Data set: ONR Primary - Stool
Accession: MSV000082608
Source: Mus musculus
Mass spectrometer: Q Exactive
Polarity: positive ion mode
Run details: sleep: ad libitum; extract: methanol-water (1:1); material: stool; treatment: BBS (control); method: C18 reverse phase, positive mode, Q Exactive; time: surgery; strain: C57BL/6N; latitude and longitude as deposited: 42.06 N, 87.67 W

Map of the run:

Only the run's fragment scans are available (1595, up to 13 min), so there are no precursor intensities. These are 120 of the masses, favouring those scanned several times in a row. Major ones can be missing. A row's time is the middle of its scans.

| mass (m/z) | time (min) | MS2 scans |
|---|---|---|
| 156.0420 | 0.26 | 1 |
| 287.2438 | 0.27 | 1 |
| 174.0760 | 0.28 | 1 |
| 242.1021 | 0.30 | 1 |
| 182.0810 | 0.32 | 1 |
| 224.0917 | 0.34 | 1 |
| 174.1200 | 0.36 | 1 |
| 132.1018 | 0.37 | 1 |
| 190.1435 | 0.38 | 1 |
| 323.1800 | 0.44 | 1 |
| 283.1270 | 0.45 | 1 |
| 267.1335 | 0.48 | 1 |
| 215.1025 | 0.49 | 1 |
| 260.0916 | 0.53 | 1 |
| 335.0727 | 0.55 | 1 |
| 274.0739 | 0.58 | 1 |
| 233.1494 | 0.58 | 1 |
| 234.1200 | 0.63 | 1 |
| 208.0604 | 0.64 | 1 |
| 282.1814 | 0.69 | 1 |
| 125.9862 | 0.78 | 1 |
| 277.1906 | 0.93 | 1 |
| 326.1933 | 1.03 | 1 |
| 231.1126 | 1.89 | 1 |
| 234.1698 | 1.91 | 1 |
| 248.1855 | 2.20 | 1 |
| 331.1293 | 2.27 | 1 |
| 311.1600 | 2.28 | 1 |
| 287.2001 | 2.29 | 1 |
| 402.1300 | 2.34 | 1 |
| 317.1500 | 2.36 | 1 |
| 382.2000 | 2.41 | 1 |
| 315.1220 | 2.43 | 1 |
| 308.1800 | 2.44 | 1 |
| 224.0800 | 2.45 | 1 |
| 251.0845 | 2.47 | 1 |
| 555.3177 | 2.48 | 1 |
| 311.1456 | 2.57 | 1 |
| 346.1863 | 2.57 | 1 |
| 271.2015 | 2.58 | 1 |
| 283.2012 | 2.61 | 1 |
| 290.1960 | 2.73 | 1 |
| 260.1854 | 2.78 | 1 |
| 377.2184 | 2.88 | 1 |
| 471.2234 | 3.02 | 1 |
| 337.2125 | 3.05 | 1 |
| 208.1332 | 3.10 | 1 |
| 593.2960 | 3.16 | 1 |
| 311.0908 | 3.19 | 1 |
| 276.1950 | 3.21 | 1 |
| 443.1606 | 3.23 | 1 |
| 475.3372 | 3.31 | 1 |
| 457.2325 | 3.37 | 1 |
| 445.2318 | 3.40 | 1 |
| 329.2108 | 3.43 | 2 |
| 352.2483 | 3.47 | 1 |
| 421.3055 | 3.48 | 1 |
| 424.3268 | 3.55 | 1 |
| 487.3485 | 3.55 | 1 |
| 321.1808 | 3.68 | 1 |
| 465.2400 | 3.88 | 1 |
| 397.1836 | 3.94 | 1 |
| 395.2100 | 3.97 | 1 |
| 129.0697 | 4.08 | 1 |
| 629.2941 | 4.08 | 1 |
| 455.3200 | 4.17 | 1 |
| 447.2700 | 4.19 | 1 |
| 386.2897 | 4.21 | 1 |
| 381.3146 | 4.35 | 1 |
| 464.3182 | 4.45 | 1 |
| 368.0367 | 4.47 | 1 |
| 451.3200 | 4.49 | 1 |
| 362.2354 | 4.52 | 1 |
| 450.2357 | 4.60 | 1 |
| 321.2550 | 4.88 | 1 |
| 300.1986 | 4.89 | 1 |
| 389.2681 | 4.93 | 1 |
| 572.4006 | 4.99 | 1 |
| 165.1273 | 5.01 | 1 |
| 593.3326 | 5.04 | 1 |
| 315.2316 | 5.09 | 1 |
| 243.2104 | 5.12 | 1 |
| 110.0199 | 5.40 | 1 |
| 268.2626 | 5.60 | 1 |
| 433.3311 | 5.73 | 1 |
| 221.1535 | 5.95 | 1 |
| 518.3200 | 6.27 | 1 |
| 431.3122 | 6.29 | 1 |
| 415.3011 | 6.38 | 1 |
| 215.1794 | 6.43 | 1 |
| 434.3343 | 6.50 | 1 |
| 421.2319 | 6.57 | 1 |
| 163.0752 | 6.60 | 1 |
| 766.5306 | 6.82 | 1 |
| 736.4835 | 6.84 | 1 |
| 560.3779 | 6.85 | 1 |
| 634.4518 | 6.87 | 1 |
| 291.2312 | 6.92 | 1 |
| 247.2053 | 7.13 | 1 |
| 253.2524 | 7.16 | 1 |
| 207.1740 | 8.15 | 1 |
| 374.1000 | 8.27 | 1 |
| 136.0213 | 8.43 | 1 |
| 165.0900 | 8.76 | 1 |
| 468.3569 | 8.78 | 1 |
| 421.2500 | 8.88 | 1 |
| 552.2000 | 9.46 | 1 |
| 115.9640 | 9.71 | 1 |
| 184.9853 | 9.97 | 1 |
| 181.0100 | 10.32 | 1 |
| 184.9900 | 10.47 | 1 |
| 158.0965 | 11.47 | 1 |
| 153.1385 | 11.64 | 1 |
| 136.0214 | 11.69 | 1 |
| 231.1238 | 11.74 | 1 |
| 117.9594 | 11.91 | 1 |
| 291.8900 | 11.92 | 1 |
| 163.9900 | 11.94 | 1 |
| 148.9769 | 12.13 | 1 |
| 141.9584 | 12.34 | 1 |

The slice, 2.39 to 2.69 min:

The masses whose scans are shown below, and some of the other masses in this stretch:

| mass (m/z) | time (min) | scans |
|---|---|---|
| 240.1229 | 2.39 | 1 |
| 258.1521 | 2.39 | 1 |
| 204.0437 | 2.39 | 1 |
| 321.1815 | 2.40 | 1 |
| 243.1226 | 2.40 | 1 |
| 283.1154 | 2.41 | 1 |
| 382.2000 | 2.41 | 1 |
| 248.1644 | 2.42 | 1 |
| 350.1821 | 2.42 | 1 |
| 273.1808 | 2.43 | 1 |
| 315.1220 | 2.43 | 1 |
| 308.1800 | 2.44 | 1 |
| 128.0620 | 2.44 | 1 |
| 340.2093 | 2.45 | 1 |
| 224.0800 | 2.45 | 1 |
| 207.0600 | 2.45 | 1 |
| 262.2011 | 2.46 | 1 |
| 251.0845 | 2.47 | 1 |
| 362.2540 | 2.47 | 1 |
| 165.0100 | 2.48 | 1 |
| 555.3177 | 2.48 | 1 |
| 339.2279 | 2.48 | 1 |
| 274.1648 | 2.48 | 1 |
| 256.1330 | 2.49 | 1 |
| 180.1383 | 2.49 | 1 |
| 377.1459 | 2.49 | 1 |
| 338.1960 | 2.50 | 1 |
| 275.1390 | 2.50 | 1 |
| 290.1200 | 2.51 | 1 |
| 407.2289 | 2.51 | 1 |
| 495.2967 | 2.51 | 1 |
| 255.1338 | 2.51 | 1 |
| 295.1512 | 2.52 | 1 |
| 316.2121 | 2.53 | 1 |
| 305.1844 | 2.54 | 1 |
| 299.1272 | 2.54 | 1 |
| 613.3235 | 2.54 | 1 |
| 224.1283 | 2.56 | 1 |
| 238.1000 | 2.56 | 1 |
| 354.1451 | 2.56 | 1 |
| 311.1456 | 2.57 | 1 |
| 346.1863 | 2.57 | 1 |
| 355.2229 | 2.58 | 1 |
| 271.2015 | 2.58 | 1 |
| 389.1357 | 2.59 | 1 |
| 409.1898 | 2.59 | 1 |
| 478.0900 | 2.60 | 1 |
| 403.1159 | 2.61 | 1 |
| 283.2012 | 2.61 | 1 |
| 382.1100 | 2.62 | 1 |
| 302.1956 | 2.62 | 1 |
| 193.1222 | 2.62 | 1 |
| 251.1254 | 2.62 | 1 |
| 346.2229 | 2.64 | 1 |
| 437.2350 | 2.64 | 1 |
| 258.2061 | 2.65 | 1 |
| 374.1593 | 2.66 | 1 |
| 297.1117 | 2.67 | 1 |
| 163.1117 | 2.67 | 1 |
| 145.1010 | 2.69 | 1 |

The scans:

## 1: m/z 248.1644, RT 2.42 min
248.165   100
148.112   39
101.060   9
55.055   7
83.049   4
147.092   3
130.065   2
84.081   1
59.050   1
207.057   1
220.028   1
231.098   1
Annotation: Composition C15H22NO2+; not identified further.

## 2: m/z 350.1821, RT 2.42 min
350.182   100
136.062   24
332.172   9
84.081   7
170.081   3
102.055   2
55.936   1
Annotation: Formula candidates: C16H24N5O4+ 0.89. Top candidate: [M+H]+ of C16H23N5O4. Assuming C16H24N5O4+: peaks explained: 332.172 C16H22N5O3+, 170.081 C8H12NO3+, 136.062 C5H6N5+, 84.081 C5H10N+. Losses from the precursor: H2O to 332.172.

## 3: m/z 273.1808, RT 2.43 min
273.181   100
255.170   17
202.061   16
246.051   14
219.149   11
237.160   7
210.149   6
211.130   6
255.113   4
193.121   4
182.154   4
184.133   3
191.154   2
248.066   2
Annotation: Tentative composition C13H25N2O4+. This scan alone may not settle the call.

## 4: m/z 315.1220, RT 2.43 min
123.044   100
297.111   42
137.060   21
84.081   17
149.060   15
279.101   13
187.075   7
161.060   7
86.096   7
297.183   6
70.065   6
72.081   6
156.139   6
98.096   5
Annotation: Losses from the precursor: H2O to 297.111, 2 H2O to 279.101. Low-mass fragments fit 123.044 C7H7O2+, 86.096 C5H12N+, 84.081 C5H10N+, 72.081 C4H10N+, 70.065 C4H8N+.

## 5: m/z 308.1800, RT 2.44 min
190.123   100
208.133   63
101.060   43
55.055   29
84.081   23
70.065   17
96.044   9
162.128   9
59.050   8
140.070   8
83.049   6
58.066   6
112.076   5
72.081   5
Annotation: Low-mass fragments fit 101.060 C5H9O2+, 96.044 C5H6NO+, 84.081 C5H10N+, 70.065 C4H8N+, 55.055 C4H7+.

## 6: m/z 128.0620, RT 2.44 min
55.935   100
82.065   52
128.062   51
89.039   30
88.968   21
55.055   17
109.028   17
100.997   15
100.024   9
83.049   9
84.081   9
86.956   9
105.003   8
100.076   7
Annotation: Low-mass fragments fit 89.039 C7H5+.

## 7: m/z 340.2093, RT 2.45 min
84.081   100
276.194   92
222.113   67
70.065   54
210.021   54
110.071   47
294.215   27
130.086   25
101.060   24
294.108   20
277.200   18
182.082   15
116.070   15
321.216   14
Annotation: Losses from the precursor: CH2O2 + H2O to 276.194. Low-mass fragments fit 130.086 C6H12NO2+, 110.071 C5H8N3+, 101.060 C5H9O2+, 84.081 C5H10N+, 70.065 C4H8N+.

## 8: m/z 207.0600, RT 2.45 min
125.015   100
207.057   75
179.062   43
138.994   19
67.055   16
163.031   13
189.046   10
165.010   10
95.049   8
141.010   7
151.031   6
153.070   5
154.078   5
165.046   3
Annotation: Low-mass fragments fit 95.049 C6H7O+, 67.055 C5H7+.

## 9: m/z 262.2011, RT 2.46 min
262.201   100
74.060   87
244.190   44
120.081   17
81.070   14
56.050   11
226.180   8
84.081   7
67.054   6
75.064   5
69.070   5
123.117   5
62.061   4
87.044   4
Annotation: Fragment formulas: 244.190 C13H26NO3+, 74.060 C3H8NO+. Likely formula C13H27NO4 ([M+H]+, ion C13H28NO4+).

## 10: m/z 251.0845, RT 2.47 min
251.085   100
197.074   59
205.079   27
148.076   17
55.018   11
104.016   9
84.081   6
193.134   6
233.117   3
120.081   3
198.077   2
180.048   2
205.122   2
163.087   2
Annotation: Assigned product ions: 205.079 C11H13N2S+, 197.074 C9H13N2OS+. Likely formula C12H14N2O2S ([M+H]+, ion C12H15N2O2S+).

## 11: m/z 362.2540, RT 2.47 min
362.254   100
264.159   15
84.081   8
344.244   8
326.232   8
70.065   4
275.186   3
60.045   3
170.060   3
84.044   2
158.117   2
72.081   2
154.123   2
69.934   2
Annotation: Formula C18H35NO6 ([M+H]+), rings plus double bonds: 2. No structure assigned.

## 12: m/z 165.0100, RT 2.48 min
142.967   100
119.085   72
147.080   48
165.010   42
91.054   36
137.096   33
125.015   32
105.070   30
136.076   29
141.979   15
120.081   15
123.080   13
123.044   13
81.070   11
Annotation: Not annotated.

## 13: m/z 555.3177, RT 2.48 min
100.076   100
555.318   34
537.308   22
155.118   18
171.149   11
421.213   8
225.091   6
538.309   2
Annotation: Tentative composition C30H43N4O6+. This scan alone may not settle the call.

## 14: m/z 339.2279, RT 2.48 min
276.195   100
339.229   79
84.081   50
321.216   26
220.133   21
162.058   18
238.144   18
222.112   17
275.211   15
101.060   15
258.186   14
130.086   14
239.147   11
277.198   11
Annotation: Tentative composition C18H31N2O4+.
Candidates for C18H30N2O4 [M+H]+, with the chance of each: NC(CCCCn1cccc1CCCCCCCC(=O)O)C(=O)O (in silico) (16%) | not listed (84%)

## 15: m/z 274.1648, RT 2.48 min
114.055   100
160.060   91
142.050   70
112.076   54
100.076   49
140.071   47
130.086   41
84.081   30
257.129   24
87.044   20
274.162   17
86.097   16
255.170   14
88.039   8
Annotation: Likely formula C13H23NO5 ([M+H]+, ion C13H24NO5+). This scan alone may not settle the call.
Candidates for C13H23NO5 [M+H]+, with the chance of each: NC(CCC(=O)O)C(=O)CCCCCCCC(=O)O (in silico) (12%) | not listed (88%)

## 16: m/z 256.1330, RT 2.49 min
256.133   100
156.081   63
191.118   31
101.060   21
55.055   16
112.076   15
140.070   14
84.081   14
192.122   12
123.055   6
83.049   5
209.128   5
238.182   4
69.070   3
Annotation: Likely formula C16H18NO2 ([M]+, ion C16H18NO2+). Class: Pyridines and derivatives.
Candidates for C16H18NO2 [M]+, with the chance of each: O=C(O)CCCC[n+]1ccc(-c2ccccc2)cc1 (in silico) (18%) | not listed (82%)

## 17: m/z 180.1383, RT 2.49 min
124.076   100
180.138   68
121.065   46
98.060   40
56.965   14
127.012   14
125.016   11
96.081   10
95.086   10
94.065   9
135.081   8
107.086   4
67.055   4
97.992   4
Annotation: Composition C11H18NO+; not identified further.

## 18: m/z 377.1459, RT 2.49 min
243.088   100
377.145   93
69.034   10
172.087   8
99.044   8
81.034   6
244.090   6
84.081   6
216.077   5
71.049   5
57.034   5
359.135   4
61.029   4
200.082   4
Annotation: [M+H]+, C17H20N4O6, O=c1nc(O)c2nc3cc(C)c(C)cc3n(CC(O)C(O)C(O)CO)c-2n1, Riboflavin [level 2]. Belongs to Pteridines and derivatives.

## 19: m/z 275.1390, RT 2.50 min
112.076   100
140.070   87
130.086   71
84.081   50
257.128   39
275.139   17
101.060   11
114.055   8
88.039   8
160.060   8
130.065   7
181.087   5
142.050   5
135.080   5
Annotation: Peaks explained: 140.070 C7H10NO2+, 112.076 C6H10NO+. Likely formula C15H18N2O3 ([M+H]+, ion C15H19N2O3+).
Candidates for C15H18N2O3 [M+H]+, with the chance of each: O=C(O)CCCCNCC(=O)c1c[nH]c2ccccc12 (in silico) (10%) | not listed (90%)

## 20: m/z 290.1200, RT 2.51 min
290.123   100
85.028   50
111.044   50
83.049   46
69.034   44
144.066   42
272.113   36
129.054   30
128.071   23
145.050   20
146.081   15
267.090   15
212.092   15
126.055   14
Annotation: Formula candidates: C10H21NNaO7+ 0.58; C16H20NO2S+ 0.12. Top candidate: [M+Na]+ of C10H21NO7. Low-mass fragments fit 128.071 C6H10NO2+, 111.044 C6H7O2+, 85.028 C4H5O2+, 83.049 C5H7O+, 69.034 C4H5O+.

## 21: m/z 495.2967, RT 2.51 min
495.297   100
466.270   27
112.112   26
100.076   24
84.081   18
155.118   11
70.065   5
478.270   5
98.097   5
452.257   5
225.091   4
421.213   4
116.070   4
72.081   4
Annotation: Fragment formulas: 466.270 C27H36N3O4+, 112.112 C7H14N+. Likely formula C28H38N4O4 ([M+H]+, ion C28H39N4O4+).
Candidates for C28H38N4O4 [M+H]+, with the chance of each: O=C1CC2NCCCNCCCCN(CCCN1)C(=O)CCc1ccc(O)c(c1)Oc1ccc2cc1 (in silico) (13%) | O=C1CC(c2ccc(O)cc2)NCCCNCCCCN(C(=O)C=Cc2ccc(O)cc2)CCCN1 (3%) | not listed (84%)

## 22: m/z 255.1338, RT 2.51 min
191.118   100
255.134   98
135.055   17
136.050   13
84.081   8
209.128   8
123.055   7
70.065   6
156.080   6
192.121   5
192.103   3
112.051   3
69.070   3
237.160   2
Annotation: Likely formula C12H18N2O4 ([M+H]+, ion C12H19N2O4+).

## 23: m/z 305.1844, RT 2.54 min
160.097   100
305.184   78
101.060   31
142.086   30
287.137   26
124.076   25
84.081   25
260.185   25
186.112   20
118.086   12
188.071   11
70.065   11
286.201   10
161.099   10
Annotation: Formula candidates: C17H25N2O3+ 0.09. Low-mass fragments fit 160.097 C7H14NO3+, 142.086 C7H12NO2+, 124.076 C7H10NO+, 101.060 C5H9O2+, 84.081 C5H10N+.

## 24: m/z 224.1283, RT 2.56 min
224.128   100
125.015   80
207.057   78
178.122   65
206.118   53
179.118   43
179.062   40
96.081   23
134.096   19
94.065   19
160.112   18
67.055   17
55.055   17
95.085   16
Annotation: Tentative composition C12H18NO3+.

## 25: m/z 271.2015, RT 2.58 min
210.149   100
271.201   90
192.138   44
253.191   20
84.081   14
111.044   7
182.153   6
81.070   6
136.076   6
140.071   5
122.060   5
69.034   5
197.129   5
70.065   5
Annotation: Tentative composition C14H27N2O3+.

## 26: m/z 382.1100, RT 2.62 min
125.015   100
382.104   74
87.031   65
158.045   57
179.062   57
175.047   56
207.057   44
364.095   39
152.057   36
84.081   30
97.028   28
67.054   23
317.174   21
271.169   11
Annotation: Low-mass fragments fit 158.045 C6H8NO4+, 97.028 C5H5O2+, 84.081 C5H10N+, 67.054 C5H7+.

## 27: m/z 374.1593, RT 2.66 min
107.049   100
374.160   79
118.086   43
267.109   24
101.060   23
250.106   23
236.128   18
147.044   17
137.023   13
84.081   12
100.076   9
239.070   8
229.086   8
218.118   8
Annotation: Peaks explained: 250.106 C13H16NO4+, 236.128 C13H18NO3+, 147.044 C9H7O2+, 118.086 C5H12NO2+, 107.049 C7H7O+, 101.060 C5H9O2+. Tentative composition C20H24NO6+.
Candidates for C20H23NO6 [M+H]+, with the chance of each: O=C(O)CCCCNC(Cc1ccc(O)cc1)C(=O)c1ccc(O)cc1O (in silico) (12%) | not listed (88%)

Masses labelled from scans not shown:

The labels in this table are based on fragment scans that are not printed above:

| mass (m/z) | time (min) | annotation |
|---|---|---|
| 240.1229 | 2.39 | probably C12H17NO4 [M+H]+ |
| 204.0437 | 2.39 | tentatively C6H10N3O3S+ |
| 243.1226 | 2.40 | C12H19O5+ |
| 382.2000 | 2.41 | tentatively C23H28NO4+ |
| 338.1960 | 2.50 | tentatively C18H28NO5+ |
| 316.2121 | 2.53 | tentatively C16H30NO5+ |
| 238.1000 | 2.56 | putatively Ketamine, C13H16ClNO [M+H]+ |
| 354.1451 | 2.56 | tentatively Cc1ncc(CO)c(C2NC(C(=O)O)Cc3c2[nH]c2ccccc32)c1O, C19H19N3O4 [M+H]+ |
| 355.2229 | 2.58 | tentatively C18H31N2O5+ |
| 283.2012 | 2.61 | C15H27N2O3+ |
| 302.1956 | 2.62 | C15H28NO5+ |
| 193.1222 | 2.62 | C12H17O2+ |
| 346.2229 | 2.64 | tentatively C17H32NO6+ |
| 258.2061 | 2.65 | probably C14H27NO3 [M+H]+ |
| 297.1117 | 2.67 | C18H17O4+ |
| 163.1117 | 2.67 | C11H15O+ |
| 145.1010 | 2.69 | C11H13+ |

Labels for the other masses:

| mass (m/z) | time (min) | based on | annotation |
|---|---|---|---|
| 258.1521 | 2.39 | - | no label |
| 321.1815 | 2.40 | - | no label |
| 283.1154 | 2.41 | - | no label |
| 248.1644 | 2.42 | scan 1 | C15H22NO2+ |
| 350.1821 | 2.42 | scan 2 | no label |
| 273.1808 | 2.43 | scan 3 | tentatively C13H25N2O4+ |
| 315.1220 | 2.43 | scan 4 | no label |
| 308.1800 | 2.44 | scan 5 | no label |
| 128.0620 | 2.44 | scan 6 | no label |
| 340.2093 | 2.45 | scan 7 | no label |
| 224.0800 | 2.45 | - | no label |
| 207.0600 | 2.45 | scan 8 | no label |
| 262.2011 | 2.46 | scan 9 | probably C13H27NO4 [M+H]+ |
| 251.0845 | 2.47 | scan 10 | probably C12H14N2O2S [M+H]+ |
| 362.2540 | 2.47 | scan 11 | probably C18H35NO6 [M+H]+ |
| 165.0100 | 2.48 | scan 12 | no label |
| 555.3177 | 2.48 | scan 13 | tentatively C30H43N4O6+ |
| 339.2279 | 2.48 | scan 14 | tentatively C18H31N2O4+ |
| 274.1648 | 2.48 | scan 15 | probably C13H23NO5 [M+H]+ |
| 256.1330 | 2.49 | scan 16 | probably C16H18NO2 [M]+ |
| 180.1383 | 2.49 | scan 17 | C11H18NO+ |
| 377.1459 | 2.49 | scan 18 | putatively Riboflavin, C17H20N4O6 [M+H]+ |
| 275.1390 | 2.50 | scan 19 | probably C15H18N2O3 [M+H]+ |
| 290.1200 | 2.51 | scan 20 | no label |
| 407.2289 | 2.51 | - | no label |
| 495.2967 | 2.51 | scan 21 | probably C28H38N4O4 [M+H]+ |
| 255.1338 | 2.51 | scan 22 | probably C12H18N2O4 [M+H]+ |
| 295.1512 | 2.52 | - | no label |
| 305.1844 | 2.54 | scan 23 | no label |
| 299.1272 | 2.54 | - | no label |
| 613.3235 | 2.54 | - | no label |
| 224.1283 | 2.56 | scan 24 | tentatively C12H18NO3+ |
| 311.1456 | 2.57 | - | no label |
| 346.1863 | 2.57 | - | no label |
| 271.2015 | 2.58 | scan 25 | tentatively C14H27N2O3+ |
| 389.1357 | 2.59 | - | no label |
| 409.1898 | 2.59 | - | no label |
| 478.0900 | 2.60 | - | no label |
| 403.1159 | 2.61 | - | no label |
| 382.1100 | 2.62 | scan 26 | no label |
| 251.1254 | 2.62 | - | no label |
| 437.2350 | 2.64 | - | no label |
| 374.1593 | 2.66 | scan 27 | tentatively C20H24NO6+ |